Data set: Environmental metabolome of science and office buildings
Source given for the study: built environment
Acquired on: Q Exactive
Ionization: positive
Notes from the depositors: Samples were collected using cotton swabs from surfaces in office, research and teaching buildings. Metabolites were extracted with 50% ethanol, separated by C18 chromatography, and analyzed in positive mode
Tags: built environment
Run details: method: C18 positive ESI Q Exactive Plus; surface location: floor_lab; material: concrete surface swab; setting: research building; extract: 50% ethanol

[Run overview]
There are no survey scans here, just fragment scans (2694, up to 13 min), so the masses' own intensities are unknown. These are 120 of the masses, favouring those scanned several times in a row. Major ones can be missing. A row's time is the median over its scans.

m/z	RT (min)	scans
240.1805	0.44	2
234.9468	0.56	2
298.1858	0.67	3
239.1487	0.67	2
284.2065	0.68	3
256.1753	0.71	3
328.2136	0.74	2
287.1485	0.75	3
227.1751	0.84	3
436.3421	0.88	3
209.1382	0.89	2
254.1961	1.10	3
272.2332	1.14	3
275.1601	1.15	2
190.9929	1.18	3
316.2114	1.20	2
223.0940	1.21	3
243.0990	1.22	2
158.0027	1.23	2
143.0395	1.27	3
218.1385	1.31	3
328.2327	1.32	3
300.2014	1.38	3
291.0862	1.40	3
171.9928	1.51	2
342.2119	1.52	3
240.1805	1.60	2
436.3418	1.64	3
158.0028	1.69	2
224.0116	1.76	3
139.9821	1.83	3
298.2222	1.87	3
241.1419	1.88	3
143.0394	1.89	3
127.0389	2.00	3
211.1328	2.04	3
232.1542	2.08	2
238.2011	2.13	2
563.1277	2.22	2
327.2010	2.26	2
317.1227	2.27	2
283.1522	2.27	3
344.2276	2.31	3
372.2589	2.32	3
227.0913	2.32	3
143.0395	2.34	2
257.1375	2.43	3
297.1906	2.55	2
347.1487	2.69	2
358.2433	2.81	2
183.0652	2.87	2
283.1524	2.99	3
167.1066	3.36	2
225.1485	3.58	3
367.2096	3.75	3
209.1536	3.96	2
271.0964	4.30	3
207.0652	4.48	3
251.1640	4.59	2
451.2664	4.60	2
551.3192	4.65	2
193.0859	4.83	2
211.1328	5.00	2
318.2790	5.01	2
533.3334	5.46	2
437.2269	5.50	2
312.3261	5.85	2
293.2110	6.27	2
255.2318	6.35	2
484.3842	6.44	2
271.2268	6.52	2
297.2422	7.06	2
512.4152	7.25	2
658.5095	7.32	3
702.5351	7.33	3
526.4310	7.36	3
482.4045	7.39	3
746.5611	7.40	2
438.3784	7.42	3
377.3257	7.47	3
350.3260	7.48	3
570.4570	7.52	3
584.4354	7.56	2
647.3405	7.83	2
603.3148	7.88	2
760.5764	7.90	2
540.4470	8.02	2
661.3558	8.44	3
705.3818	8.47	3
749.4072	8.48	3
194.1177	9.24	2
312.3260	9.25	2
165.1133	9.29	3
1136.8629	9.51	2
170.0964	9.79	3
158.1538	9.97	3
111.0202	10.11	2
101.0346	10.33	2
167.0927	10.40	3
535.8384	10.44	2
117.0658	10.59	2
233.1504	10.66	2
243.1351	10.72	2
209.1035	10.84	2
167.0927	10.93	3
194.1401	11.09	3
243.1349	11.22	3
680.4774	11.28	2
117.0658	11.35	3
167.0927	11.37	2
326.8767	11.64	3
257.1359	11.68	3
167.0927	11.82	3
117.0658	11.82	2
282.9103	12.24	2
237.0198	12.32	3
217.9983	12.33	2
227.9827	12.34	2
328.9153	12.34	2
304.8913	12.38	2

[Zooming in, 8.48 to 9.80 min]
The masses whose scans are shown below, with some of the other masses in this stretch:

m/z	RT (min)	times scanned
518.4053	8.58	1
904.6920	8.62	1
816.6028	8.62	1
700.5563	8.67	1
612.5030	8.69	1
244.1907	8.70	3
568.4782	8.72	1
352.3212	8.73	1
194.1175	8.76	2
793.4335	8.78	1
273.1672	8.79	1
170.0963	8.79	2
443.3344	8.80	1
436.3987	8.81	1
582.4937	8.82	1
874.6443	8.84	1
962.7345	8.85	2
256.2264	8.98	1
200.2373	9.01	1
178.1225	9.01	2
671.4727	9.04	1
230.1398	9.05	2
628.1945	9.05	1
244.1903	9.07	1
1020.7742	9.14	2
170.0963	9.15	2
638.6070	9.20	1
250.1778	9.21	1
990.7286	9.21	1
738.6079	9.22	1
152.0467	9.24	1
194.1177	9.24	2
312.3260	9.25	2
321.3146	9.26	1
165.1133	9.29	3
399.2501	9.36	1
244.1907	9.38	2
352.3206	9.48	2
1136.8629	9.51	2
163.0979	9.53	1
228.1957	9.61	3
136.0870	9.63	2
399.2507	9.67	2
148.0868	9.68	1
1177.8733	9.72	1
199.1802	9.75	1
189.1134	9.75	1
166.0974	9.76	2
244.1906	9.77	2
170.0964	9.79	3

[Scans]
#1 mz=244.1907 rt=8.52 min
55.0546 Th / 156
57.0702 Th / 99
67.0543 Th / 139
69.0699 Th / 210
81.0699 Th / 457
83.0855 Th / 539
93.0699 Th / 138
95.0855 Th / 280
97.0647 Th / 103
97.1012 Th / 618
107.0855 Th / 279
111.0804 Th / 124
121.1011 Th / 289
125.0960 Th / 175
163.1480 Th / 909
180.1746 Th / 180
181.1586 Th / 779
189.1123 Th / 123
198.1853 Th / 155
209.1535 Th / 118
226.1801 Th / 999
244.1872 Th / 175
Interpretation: The ion is C13H26NO3+.
Peak assignments: m/z 55.0546 C4H7+; m/z 57.0702 C4H9+; m/z 67.0543 C5H7+; m/z 69.0699 C5H9+; m/z 81.0699 C6H9+; m/z 83.0855 C6H11+; m/z 93.0699 C7H9+; m/z 95.0855 C7H11+; m/z 97.0647 C6H9O+; m/z 97.1012 C7H13+; m/z 107.0855 C8H11+; m/z 111.0804 C7H11O+; m/z 121.1011 C9H13+; m/z 125.0960 C8H13O+; m/z 163.1480 C12H19+; m/z 180.1746 C12H22N+ loss of CH2O2 + H2O; m/z 181.1586 C12H21O+ loss of CH5NO2; m/z 198.1853 C12H24NO+ loss of CH2O2; m/z 209.1535 C13H21O2+ loss of H2O + NH3; m/z 226.1801 C13H24NO2+ loss of H2O

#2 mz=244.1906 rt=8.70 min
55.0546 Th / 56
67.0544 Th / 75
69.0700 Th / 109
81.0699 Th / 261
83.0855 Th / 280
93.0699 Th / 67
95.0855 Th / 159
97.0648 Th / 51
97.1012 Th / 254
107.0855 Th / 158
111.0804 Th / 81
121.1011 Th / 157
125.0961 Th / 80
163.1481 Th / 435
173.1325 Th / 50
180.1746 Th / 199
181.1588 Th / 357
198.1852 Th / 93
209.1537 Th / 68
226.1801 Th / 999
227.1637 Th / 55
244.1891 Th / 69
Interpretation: Ion C13H26NO3+, likely [M+H]+ of C13H25NO3; structure open.
Peak assignments: m/z 55.0546 C4H7+; m/z 67.0544 C5H7+; m/z 69.0700 C5H9+; m/z 81.0699 C6H9+; m/z 83.0855 C6H11+; m/z 93.0699 C7H9+; m/z 95.0855 C7H11+; m/z 97.0648 C6H9O+; m/z 97.1012 C7H13+; m/z 107.0855 C8H11+; m/z 111.0804 C7H11O+; m/z 121.1011 C9H13+; m/z 125.0961 C8H13O+; m/z 163.1481 C12H19+; m/z 173.1325 C13H17+; m/z 180.1746 C12H22N+ loss of CH2O2 + H2O; m/z 181.1588 C12H21O+ loss of CH5NO2; m/z 198.1852 C12H24NO+ loss of CH2O2; m/z 209.1537 C13H21O2+ loss of H2O + NH3; m/z 226.1801 C13H24NO2+ loss of H2O; m/z 227.1637 C13H23O3+ loss of NH3; m/z 244.1891 precursor
Ranked candidates for C13H25NO3 [M+H]+: 13-amino-13-oxotridecanoic acid, NC(=O)CCCCCCCCCCCC(=O)O (in silico): 0.14; other: 0.86

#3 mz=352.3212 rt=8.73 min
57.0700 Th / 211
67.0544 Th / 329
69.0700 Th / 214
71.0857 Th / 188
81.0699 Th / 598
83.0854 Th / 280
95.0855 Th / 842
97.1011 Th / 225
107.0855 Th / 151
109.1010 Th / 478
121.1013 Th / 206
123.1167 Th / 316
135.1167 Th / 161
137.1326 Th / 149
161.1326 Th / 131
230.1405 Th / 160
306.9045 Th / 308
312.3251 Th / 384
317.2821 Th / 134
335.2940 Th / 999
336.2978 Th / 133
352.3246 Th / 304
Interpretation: The ion is C22H42NO2+.
Peak assignments: m/z 57.0700 C4H9+; m/z 67.0544 C5H7+; m/z 69.0700 C5H9+; m/z 71.0857 C5H11+; m/z 81.0699 C6H9+; m/z 83.0854 C6H11+; m/z 95.0855 C7H11+; m/z 97.1011 C7H13+; m/z 107.0855 C8H11+; m/z 109.1010 C8H13+; m/z 121.1013 C9H13+; m/z 123.1167 C9H15+; m/z 135.1167 C10H15+; m/z 137.1326 C10H17+; m/z 161.1326 C12H17+; m/z 335.2940 C22H39O2+ loss of NH3; m/z 352.3246 precursor

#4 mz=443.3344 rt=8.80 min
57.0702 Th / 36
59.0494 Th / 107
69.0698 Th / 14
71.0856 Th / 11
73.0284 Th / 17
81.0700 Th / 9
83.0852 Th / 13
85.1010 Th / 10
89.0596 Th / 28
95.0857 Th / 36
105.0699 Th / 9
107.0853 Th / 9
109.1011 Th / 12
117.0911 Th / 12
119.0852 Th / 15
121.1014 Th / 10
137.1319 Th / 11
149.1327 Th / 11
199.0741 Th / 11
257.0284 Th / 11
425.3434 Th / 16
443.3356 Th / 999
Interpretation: Low-mass fragments fit 149.1327 C11H17+, 137.1319 C10H17+, 121.1014 C9H13+, 119.0852 C9H11+, 117.0911 C6H13O2+, 109.1011 C8H13+, 107.0853 C8H11+, 105.0699 C8H9+, 95.0857 C7H11+, 89.0596 C4H9O2+, 85.1010 C6H13+, 83.0852 C6H11+, 81.0700 C6H9+, 73.0284 C3H5O2+, 71.0856 C5H11+, 69.0698 C5H9+, 59.0494 C3H7O+, 57.0702 C4H9+. Possible markers: 89.0596 (polyethylene glycol unit).

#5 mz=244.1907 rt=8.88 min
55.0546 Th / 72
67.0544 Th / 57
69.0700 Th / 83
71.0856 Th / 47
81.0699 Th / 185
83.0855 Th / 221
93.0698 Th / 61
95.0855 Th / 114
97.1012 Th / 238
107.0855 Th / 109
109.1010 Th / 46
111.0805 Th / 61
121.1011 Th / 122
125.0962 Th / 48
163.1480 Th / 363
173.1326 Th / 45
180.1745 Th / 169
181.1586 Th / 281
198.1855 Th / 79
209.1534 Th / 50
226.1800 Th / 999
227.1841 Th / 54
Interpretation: Ion C13H26NO3+, likely [M+H]+ of C13H25NO3; structure open. Likely class: Fatty Acyls.
Peak assignments: m/z 55.0546 C4H7+; m/z 67.0544 C5H7+; m/z 69.0700 C5H9+; m/z 71.0856 C5H11+; m/z 81.0699 C6H9+; m/z 83.0855 C6H11+; m/z 93.0698 C7H9+; m/z 95.0855 C7H11+; m/z 97.1012 C7H13+; m/z 107.0855 C8H11+; m/z 109.1010 C8H13+; m/z 111.0805 C7H11O+; m/z 121.1011 C9H13+; m/z 125.0962 C8H13O+; m/z 163.1480 C12H19+; m/z 173.1326 C13H17+; m/z 180.1745 C12H22N+ loss of CH2O2 + H2O; m/z 181.1586 C12H21O+ loss of CH5NO2; m/z 198.1855 C12H24NO+ loss of CH2O2; m/z 209.1534 C13H21O2+ loss of H2O + NH3; m/z 226.1800 C13H24NO2+ loss of H2O
Ranked candidates for C13H25NO3 [M+H]+: 12-formamidododecanoic acid, O=CNCCCCCCCCCCCC(=O)O: 0.16; N-Undecanoylglycine, CCCCCCCCCCC(=O)NCC(=O)O: 0.09; 13-amino-13-oxotridecanoic acid, NC(=O)CCCCCCCCCCCC(=O)O (in silico): 0.03; other: 0.72

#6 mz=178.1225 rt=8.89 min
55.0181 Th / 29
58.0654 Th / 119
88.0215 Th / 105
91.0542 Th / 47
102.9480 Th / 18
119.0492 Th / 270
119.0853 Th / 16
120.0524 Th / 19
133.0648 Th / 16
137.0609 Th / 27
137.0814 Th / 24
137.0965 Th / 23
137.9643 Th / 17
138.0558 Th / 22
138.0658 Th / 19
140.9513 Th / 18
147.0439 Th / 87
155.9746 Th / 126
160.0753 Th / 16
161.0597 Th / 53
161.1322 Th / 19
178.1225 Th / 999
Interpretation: The ion is C11H16NO+.
Peak assignments: m/z 55.0181 C3H3O+; m/z 58.0654 C3H8N+; m/z 91.0542 C7H7+ loss of C4H9NO; m/z 119.0492 C8H7O+ loss of C3H9N; m/z 119.0853 C9H11+ loss of C2H5NO; m/z 133.0648 C9H9O+ loss of C2H7N; m/z 137.0965 C9H13O+ loss of C2H3N; m/z 178.1225 precursor
Ranked candidates for C11H16NO [M]+: trimethyl(phenacyl)azanium, C[N+](C)(C)CC(=O)c1ccccc1: 0.23; (3-formylphenyl)methyl-trimethylazanium, C[N+](C)(C)Cc1cccc(C=O)c1: 0.18; (2-formylphenyl)methyl-trimethylazanium, C[N+](C)(C)Cc1ccccc1C=O: 0.17; (4-formylphenyl)methyl-trimethylazanium, C[N+](C)(C)Cc1ccc(C=O)cc1: 0.04; other: 0.38

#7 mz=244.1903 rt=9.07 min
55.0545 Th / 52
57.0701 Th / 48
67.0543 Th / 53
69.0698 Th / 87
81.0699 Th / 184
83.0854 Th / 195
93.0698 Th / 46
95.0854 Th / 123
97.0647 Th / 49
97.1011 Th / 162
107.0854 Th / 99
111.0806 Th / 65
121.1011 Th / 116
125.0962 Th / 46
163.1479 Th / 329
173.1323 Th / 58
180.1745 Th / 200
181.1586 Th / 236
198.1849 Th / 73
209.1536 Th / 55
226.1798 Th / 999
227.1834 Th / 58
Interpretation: Ion C13H26NO3+, likely [M+H]+ of C13H25NO3; structure open.
Peak assignments: m/z 55.0545 C4H7+; m/z 57.0701 C4H9+; m/z 67.0543 C5H7+; m/z 69.0698 C5H9+; m/z 81.0699 C6H9+; m/z 83.0854 C6H11+; m/z 93.0698 C7H9+; m/z 95.0854 C7H11+; m/z 97.0647 C6H9O+; m/z 97.1011 C7H13+; m/z 107.0854 C8H11+; m/z 111.0806 C7H11O+; m/z 121.1011 C9H13+; m/z 125.0962 C8H13O+; m/z 163.1479 C12H19+; m/z 173.1323 C13H17+; m/z 180.1745 C12H22N+ loss of CH2O2 + H2O; m/z 181.1586 C12H21O+ loss of CH5NO2; m/z 198.1849 C12H24NO+ loss of CH2O2; m/z 209.1536 C13H21O2+ loss of H2O + NH3; m/z 226.1798 C13H24NO2+ loss of H2O
Ranked candidates for C13H25NO3 [M+H]+: 13-amino-13-oxotridecanoic acid, NC(=O)CCCCCCCCCCCC(=O)O (in silico): 0.21; other: 0.79

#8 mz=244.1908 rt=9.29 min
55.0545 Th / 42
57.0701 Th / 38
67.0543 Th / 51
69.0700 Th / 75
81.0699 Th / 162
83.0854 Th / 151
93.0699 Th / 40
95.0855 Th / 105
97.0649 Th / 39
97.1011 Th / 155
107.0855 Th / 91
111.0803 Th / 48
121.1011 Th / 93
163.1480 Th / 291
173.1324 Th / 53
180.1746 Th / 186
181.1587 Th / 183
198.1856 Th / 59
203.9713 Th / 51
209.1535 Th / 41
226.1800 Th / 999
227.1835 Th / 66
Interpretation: Ion C13H26NO3+, likely [M+H]+ of C13H25NO3; structure open. Likely class: Fatty Acyls.
Peak assignments: m/z 55.0545 C4H7+; m/z 67.0543 C5H7+; m/z 69.0700 C5H9+; m/z 81.0699 C6H9+; m/z 83.0854 C6H11+; m/z 95.0855 C7H11+; m/z 97.1011 C7H13+; m/z 107.0855 C8H11+; m/z 111.0803 C7H11O+; m/z 121.1011 C9H13+; m/z 163.1480 C12H19+; m/z 173.1324 C13H17+; m/z 180.1746 C12H22N+ loss of CH2O2 + H2O; m/z 181.1587 C12H21O+ loss of CH5NO2; m/z 198.1856 C12H24NO+ loss of CH2O2; m/z 209.1535 C13H21O2+ loss of H2O + NH3; m/z 226.1800 C13H24NO2+ loss of H2O
Ranked candidates for C13H25NO3 [M+H]+: 13-amino-13-oxotridecanoic acid, NC(=O)CCCCCCCCCCCC(=O)O (in silico): 0.21; other: 0.79

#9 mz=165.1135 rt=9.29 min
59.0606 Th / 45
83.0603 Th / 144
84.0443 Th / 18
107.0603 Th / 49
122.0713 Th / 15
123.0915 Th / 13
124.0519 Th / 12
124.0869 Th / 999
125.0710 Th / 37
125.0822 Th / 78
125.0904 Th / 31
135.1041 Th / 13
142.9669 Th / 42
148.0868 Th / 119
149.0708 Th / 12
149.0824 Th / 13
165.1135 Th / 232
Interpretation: The ion is C8H13N4+.
Peak assignments: m/z 59.0606 C2H7N2+; m/z 83.0603 C4H7N2+ loss of C4H6N2; m/z 107.0603 C6H7N2+ loss of C2H6N2; m/z 124.0869 C6H10N3+ loss of C2H3N; m/z 125.0822 C5H9N4+ loss of C3H4; m/z 148.0868 C8H10N3+ loss of NH3; m/z 165.1135 precursor

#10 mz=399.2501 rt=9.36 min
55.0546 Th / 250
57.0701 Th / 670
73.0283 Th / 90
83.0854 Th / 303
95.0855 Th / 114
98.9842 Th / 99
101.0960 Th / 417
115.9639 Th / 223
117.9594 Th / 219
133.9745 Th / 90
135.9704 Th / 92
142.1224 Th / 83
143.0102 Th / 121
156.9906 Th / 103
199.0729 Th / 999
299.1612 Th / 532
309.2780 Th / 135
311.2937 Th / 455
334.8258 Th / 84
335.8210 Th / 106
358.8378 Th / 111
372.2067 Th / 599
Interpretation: Best structure, with high confidence: Tri(butoxyethyl)phosphate, CCCCOCCOP(=O)(OCCOCCCC)OCCOCCCC (C18H39O7P, [M+H]+).
Peak assignments: m/z 55.0546 C4H7+; m/z 57.0701 C4H9+ (piece *CCCC); m/z 73.0283 C3H5O2+; m/z 83.0854 C6H11+; m/z 95.0855 C7H11+; m/z 98.9842 H4O4P+; m/z 101.0960 C6H13O+ (piece *CCOCCCC); m/z 143.0102 C2H8O5P+; m/z 199.0729 C6H16O5P+; m/z 299.1612 C12H28O6P+ (piece *OP(=O)(OCCOCCCC)OCCOCCCC)
Ranked candidates for C18H39O7P [M+H]+: Tri(butoxyethyl)phosphate, CCCCOCCOP(=O)(OCCOCCCC)OCCOCCCC: 0.91; other: 0.09

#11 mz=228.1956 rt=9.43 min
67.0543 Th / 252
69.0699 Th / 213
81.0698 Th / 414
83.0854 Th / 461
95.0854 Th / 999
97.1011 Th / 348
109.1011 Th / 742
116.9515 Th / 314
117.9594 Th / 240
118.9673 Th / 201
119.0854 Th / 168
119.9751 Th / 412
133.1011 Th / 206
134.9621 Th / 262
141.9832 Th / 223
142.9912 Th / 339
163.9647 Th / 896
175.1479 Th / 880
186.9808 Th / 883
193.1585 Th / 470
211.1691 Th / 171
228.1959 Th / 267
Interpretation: The ion is C13H26NO2+.
Peak assignments: m/z 67.0543 C5H7+; m/z 69.0699 C5H9+; m/z 81.0698 C6H9+; m/z 83.0854 C6H11+; m/z 95.0854 C7H11+; m/z 97.1011 C7H13+; m/z 109.1011 C8H13+; m/z 119.0854 C9H11+; m/z 133.1011 C10H13+; m/z 175.1479 C13H19+ loss of 2 H2O + NH3; m/z 193.1585 C13H21O+ loss of H2O + NH3; m/z 211.1691 C13H23O2+ loss of NH3; m/z 228.1959 precursor

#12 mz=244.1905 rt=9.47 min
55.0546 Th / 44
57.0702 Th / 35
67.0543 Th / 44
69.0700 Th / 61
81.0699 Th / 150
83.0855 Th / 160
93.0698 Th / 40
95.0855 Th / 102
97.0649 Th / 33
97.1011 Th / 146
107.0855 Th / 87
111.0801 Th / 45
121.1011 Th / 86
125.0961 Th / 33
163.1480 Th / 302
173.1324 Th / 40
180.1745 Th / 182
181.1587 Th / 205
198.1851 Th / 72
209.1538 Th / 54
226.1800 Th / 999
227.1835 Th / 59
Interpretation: Ion C13H26NO3+, likely [M+H]+ of C13H25NO3; structure open. Likely class: Fatty Acyls.
Peak assignments: m/z 55.0546 C4H7+; m/z 67.0543 C5H7+; m/z 69.0700 C5H9+; m/z 81.0699 C6H9+; m/z 83.0855 C6H11+; m/z 95.0855 C7H11+; m/z 97.1011 C7H13+; m/z 107.0855 C8H11+; m/z 111.0801 C7H11O+; m/z 121.1011 C9H13+; m/z 163.1480 C12H19+; m/z 180.1745 C12H22N+ loss of CH2O2 + H2O; m/z 181.1587 C12H21O+ loss of CH5NO2; m/z 198.1851 C12H24NO+ loss of CH2O2; m/z 209.1538 C13H21O2+ loss of H2O + NH3; m/z 226.1800 C13H24NO2+ loss of H2O
Ranked candidates for C13H25NO3 [M+H]+: 13-amino-13-oxotridecanoic acid, NC(=O)CCCCCCCCCCCC(=O)O (in silico): 0.21; other: 0.79

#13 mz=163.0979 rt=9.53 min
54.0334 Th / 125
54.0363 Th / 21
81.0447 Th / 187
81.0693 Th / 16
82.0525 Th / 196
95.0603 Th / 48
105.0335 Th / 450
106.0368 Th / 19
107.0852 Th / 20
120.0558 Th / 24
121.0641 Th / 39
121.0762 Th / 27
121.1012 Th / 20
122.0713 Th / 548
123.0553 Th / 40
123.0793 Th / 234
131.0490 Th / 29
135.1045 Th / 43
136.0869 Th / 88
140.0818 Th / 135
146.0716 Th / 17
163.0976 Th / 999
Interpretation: The ion is C8H11N4+.
Peak assignments: m/z 54.0334 C3H4N+; m/z 81.0447 C4H5N2+ loss of C4H6N2; m/z 95.0603 C5H7N2+ loss of C3H4N2; m/z 120.0558 C6H6N3+ loss of C2H5N; m/z 121.0762 C7H9N2+ loss of CH2N2; m/z 122.0713 C6H8N3+ loss of C2H3N; m/z 123.0793 C6H9N3+•; m/z 136.0869 C7H10N3+ loss of HCN; m/z 163.0976 precursor

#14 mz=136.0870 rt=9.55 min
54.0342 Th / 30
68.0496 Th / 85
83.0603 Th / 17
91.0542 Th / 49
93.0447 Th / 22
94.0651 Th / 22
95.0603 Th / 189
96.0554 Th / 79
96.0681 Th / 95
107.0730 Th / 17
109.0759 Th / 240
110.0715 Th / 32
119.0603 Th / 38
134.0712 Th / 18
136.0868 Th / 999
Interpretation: The ion is C7H10N3+.
Peak assignments: m/z 54.0342 C3H4N+ loss of C4H6N2; m/z 68.0496 C4H6N+ loss of C3H4N2; m/z 83.0603 C4H7N2+ loss of C3H3N; m/z 93.0447 C5H5N2+ loss of C2H5N; m/z 94.0651 C6H8N+ loss of CH2N2; m/z 95.0603 C5H7N2+ loss of C2H3N; m/z 96.0554 C4H6N3+ loss of C3H4; m/z 109.0759 C6H9N2+ loss of HCN; m/z 110.0715 C5H8N3+ loss of C2H2; m/z 119.0603 C7H7N2+ loss of NH3; m/z 136.0868 precursor

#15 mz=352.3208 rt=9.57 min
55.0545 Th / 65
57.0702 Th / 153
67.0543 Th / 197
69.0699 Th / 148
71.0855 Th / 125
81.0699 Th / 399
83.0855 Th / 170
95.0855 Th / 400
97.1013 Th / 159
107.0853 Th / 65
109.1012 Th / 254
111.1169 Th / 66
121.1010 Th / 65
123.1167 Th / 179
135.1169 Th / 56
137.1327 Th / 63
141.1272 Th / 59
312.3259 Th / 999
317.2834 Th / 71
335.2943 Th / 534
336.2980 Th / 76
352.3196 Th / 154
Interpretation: The ion is C22H42NO2+.
Peak assignments: m/z 55.0545 C4H7+; m/z 57.0702 C4H9+; m/z 67.0543 C5H7+; m/z 69.0699 C5H9+; m/z 71.0855 C5H11+; m/z 81.0699 C6H9+; m/z 83.0855 C6H11+; m/z 95.0855 C7H11+; m/z 97.1013 C7H13+; m/z 107.0853 C8H11+; m/z 109.1012 C8H13+; m/z 111.1169 C8H15+; m/z 121.1010 C9H13+; m/z 123.1167 C9H15+; m/z 135.1169 C10H15+; m/z 137.1327 C10H17+; m/z 141.1272 C9H17O+; m/z 317.2834 C22H37O+ loss of H2O + NH3; m/z 335.2943 C22H39O2+ loss of NH3; m/z 352.3196 precursor

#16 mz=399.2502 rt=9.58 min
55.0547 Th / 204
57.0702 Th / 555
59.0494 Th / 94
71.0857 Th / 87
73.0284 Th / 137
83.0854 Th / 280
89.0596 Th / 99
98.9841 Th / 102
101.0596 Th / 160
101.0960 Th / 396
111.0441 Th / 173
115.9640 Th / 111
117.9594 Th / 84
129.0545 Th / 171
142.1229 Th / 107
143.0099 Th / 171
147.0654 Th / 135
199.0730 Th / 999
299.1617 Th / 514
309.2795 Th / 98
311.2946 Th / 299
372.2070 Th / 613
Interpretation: Best structure, with high confidence: Tri(butoxyethyl)phosphate, CCCCOCCOP(=O)(OCCOCCCC)OCCOCCCC (C18H39O7P, [M+H]+). Likely class: Organic phosphoric acids and derivatives.
Peak assignments: m/z 55.0547 C4H7+; m/z 57.0702 C4H9+ (piece *CCCC); m/z 59.0494 C3H7O+; m/z 71.0857 C5H11+; m/z 73.0284 C3H5O2+; m/z 83.0854 C6H11+; m/z 89.0596 C4H9O2+; m/z 98.9841 H4O4P+; m/z 101.0596 C5H9O2+; m/z 101.0960 C6H13O+ (piece *CCOCCCC); m/z 111.0441 C6H7O2+; m/z 129.0545 C6H9O3+; m/z 143.0099 C2H8O5P+; m/z 147.0654 C6H11O4+; m/z 199.0730 C6H16O5P+; m/z 299.1617 C12H28O6P+ (piece *OP(=O)(OCCOCCCC)OCCOCCCC)
Ranked candidates for C18H39O7P [M+H]+: Tri(butoxyethyl)phosphate, CCCCOCCOP(=O)(OCCOCCCC)OCCOCCCC: 0.92; other: 0.08

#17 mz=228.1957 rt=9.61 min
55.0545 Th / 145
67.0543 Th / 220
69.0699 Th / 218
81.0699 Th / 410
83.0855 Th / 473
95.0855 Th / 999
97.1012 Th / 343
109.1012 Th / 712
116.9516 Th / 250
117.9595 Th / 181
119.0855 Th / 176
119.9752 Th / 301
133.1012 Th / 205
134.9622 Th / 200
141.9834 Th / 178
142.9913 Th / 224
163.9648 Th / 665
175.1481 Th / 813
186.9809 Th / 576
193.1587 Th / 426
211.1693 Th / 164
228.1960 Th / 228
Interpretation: The ion is C13H26NO2+.
Peak assignments: m/z 55.0545 C4H7+; m/z 67.0543 C5H7+; m/z 69.0699 C5H9+; m/z 81.0699 C6H9+; m/z 83.0855 C6H11+; m/z 95.0855 C7H11+; m/z 97.1012 C7H13+; m/z 109.1012 C8H13+; m/z 119.0855 C9H11+; m/z 133.1012 C10H13+; m/z 175.1481 C13H19+ loss of 2 H2O + NH3; m/z 193.1587 C13H21O+ loss of H2O + NH3; m/z 211.1693 C13H23O2+ loss of NH3; m/z 228.1960 precursor

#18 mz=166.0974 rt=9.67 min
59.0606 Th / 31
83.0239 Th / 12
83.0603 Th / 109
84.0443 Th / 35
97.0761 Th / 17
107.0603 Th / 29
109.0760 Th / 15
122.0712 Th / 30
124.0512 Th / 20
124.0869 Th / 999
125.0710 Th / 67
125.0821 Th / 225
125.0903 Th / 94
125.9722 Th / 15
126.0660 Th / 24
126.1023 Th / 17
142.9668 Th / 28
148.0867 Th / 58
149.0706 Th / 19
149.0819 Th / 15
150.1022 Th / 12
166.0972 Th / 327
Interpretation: Ion C8H12N3O+, likely [M+H]+ of C8H11N3O; structure open.
Peak assignments: m/z 83.0603 C4H7N2+ loss of C4H5NO; m/z 124.0869 C6H10N3+ loss of C2H2O; m/z 125.0710 C6H9N2O+ loss of C2H3N; m/z 148.0867 C8H10N3+ loss of H2O; m/z 166.0972 precursor
Ranked candidates for C8H11N3O [M+H]+: N-(2,5-dimethylpyrimidin-4-yl)acetamide, CC(=O)Nc1nc(C)ncc1C (in silico): 0.09; CC(=O)Nc1cnc(C)nc1C (in silico): 0.04; CC(=O)Nc1nc(C)cnc1C (in silico): 0.04; other: 0.83

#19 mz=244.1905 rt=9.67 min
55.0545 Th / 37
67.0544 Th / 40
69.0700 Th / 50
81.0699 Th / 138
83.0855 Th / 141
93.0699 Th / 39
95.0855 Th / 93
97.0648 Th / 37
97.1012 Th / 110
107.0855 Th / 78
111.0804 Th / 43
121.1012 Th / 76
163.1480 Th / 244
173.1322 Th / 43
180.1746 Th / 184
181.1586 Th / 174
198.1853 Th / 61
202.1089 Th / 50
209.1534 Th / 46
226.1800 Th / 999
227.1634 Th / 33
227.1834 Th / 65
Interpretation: Ion C13H26NO3+, likely [M+H]+ of C13H25NO3; structure open.
Peak assignments: m/z 67.0544 C5H7+; m/z 69.0700 C5H9+; m/z 81.0699 C6H9+; m/z 83.0855 C6H11+; m/z 95.0855 C7H11+; m/z 97.1012 C7H13+; m/z 107.0855 C8H11+; m/z 111.0804 C7H11O+; m/z 121.1012 C9H13+; m/z 163.1480 C12H19+; m/z 173.1322 C13H17+; m/z 180.1746 C12H22N+ loss of CH2O2 + H2O; m/z 181.1586 C12H21O+ loss of CH5NO2; m/z 198.1853 C12H24NO+ loss of CH2O2; m/z 209.1534 C13H21O2+ loss of H2O + NH3; m/z 226.1800 C13H24NO2+ loss of H2O
Ranked candidates for C13H25NO3 [M+H]+: 13-amino-13-oxotridecanoic acid, NC(=O)CCCCCCCCCCCC(=O)O (in silico): 0.21; other: 0.79

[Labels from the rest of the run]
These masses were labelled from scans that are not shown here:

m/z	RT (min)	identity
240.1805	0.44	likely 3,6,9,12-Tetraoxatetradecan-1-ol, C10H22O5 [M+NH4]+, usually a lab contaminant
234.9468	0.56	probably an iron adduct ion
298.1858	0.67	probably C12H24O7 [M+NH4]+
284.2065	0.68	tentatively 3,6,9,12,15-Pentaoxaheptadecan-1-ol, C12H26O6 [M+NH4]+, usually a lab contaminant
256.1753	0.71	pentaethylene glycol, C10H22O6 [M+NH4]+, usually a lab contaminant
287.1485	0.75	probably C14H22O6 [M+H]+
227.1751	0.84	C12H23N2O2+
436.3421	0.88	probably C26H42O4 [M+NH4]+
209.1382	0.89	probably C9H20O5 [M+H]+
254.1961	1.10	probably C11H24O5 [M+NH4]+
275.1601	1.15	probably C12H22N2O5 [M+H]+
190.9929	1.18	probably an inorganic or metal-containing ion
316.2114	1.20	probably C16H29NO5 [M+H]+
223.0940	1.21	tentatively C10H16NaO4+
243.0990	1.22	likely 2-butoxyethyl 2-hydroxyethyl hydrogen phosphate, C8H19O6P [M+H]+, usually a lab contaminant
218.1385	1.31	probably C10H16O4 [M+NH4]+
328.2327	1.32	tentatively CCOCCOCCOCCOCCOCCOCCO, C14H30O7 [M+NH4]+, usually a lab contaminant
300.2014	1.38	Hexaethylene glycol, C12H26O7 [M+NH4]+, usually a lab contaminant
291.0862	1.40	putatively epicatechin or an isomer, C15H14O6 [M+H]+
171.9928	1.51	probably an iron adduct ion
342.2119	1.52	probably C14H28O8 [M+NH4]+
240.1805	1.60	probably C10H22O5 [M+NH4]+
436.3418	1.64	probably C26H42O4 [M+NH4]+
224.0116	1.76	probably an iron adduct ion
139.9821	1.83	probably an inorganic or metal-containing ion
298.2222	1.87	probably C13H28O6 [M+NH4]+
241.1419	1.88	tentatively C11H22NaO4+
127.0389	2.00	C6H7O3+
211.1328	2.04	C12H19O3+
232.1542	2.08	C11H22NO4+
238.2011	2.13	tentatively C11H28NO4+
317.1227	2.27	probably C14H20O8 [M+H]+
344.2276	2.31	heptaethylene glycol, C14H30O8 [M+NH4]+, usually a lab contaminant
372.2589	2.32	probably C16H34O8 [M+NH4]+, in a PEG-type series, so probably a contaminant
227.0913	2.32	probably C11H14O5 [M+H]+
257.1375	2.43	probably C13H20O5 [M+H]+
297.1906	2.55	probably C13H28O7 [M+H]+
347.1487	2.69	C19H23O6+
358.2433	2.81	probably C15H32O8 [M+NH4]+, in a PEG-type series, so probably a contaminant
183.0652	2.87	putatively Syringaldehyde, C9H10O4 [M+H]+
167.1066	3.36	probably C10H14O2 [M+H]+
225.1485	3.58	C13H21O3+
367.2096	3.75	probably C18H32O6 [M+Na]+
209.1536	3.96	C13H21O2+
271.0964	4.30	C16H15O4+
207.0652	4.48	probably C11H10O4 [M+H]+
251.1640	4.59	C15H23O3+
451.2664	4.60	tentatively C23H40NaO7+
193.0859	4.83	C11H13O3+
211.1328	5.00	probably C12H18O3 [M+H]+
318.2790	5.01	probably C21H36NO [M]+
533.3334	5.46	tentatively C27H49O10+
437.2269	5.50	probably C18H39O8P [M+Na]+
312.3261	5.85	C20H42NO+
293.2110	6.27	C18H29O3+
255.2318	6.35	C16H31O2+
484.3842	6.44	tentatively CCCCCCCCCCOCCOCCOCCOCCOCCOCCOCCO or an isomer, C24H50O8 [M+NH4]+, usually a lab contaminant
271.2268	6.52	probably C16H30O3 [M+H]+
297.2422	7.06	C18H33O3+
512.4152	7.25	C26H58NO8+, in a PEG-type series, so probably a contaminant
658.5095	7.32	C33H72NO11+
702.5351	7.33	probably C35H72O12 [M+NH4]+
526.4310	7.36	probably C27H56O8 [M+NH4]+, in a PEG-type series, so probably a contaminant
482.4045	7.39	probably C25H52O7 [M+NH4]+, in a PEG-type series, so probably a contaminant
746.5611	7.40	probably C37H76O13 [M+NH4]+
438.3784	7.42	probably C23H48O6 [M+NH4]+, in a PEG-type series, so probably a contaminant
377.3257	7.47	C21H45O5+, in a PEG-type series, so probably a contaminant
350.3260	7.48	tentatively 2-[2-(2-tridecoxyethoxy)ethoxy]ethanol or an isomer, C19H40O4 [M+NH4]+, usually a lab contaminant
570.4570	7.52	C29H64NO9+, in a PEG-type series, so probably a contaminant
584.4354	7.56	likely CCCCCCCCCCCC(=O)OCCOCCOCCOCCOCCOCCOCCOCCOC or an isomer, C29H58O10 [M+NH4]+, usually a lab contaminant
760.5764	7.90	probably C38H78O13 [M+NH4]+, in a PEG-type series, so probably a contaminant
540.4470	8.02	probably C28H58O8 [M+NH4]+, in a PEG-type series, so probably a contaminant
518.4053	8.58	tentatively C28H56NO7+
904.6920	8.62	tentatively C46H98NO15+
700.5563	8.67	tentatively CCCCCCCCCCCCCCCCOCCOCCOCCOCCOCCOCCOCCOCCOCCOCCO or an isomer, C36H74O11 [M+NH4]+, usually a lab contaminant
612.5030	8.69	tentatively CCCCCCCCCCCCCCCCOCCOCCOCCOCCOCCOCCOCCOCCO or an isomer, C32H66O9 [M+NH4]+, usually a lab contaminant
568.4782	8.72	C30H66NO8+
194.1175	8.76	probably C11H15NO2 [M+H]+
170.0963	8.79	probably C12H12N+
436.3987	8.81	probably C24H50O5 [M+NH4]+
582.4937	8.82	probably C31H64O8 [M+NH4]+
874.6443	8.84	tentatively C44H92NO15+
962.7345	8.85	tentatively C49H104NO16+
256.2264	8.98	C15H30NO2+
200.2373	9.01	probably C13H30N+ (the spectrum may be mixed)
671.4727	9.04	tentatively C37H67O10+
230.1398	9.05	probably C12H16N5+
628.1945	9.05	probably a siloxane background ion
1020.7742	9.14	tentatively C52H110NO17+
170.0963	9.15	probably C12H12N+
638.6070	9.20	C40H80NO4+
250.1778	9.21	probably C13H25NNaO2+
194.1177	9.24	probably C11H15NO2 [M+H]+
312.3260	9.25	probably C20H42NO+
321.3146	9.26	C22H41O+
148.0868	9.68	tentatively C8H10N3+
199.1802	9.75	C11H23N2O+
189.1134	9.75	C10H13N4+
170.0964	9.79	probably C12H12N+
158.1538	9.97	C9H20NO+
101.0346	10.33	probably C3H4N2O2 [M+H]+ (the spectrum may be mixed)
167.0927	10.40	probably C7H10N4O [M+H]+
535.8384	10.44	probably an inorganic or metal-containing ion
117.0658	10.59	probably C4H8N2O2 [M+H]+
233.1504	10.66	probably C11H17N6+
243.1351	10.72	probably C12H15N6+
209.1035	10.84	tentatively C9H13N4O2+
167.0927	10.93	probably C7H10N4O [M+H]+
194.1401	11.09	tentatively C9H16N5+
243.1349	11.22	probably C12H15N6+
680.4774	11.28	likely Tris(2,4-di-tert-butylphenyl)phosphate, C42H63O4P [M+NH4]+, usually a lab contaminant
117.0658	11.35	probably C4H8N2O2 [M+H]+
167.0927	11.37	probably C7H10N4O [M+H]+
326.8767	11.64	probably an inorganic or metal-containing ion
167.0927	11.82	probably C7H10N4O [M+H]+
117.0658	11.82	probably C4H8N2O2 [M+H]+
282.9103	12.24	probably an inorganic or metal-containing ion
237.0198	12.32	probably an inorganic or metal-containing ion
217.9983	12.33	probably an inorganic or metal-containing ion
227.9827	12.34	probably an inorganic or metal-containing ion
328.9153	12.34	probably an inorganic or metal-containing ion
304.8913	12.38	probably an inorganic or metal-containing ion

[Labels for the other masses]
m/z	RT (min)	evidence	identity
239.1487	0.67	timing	probably [M+H]+ of the molecule that gives 256.1753 (pentaethylene glycol), usually a lab contaminant
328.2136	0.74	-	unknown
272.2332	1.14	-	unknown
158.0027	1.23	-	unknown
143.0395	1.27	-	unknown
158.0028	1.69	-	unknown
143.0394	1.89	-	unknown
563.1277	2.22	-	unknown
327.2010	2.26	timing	probably [M+H]+ of the molecule that gives 344.2276 (heptaethylene glycol), usually a lab contaminant
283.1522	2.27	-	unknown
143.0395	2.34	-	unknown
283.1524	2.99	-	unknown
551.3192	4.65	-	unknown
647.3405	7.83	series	likely a PEG-type polymer or detergent, one of a series with steps of C2H4O
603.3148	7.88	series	likely a PEG-type polymer or detergent, one of a series with steps of C2H4O
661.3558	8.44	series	likely a PEG-type polymer or detergent, one of a series with steps of C2H4O
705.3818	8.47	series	likely a PEG-type polymer or detergent, one of a series with steps of C2H4O
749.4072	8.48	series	likely a PEG-type polymer or detergent, one of a series with steps of C2H4O
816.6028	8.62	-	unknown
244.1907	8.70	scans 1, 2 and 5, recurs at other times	probably C13H25NO3 [M+H]+ (perhaps background, or a peak's tail)
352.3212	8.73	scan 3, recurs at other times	C22H42NO2+ (perhaps background, or a peak's tail)
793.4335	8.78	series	likely a PEG-type polymer or detergent, one of a series with steps of C2H4O
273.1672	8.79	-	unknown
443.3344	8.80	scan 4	unknown
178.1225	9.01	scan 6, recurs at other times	C11H16NO+ (perhaps background, or a peak's tail)
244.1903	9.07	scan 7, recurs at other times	probably C13H25NO3 [M+H]+ (perhaps background, or a peak's tail)
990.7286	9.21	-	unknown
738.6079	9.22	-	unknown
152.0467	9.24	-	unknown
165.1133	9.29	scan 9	C8H13N4+
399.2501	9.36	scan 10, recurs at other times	Tri(butoxyethyl)phosphate, C18H39O7P [M+H]+, usually a lab contaminant (perhaps background, or a peak's tail)
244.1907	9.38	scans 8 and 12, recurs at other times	probably C13H25NO3 [M+H]+ (perhaps background, or a peak's tail)
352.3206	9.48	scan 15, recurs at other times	C22H42NO2+ (perhaps background, or a peak's tail)
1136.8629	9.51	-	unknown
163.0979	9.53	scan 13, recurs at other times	C8H11N4+ (perhaps background, or a peak's tail)
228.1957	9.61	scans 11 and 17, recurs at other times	C13H26NO2+ (perhaps background, or a peak's tail)
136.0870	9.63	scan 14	C7H10N3+
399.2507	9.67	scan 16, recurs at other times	Tri(butoxyethyl)phosphate, C18H39O7P [M+H]+, usually a lab contaminant (perhaps background, or a peak's tail)
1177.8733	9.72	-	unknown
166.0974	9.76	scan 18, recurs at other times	probably C8H11N3O [M+H]+ (perhaps background, or a peak's tail)
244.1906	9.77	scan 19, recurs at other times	probably C13H25NO3 [M+H]+ (perhaps background, or a peak's tail)
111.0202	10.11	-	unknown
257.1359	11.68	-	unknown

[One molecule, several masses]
- At 0.71 min, 2 masses probably come from one molecule, pentaethylene glycol (C10H22O6), usually a lab contaminant: 256.1753 [M+NH4]+ and 239.1487 [M+H]+.
- At 2.31 min, 2 masses probably come from one molecule, heptaethylene glycol (C14H30O8), usually a lab contaminant: 344.2276 [M+NH4]+ and 327.2010 [M+H]+.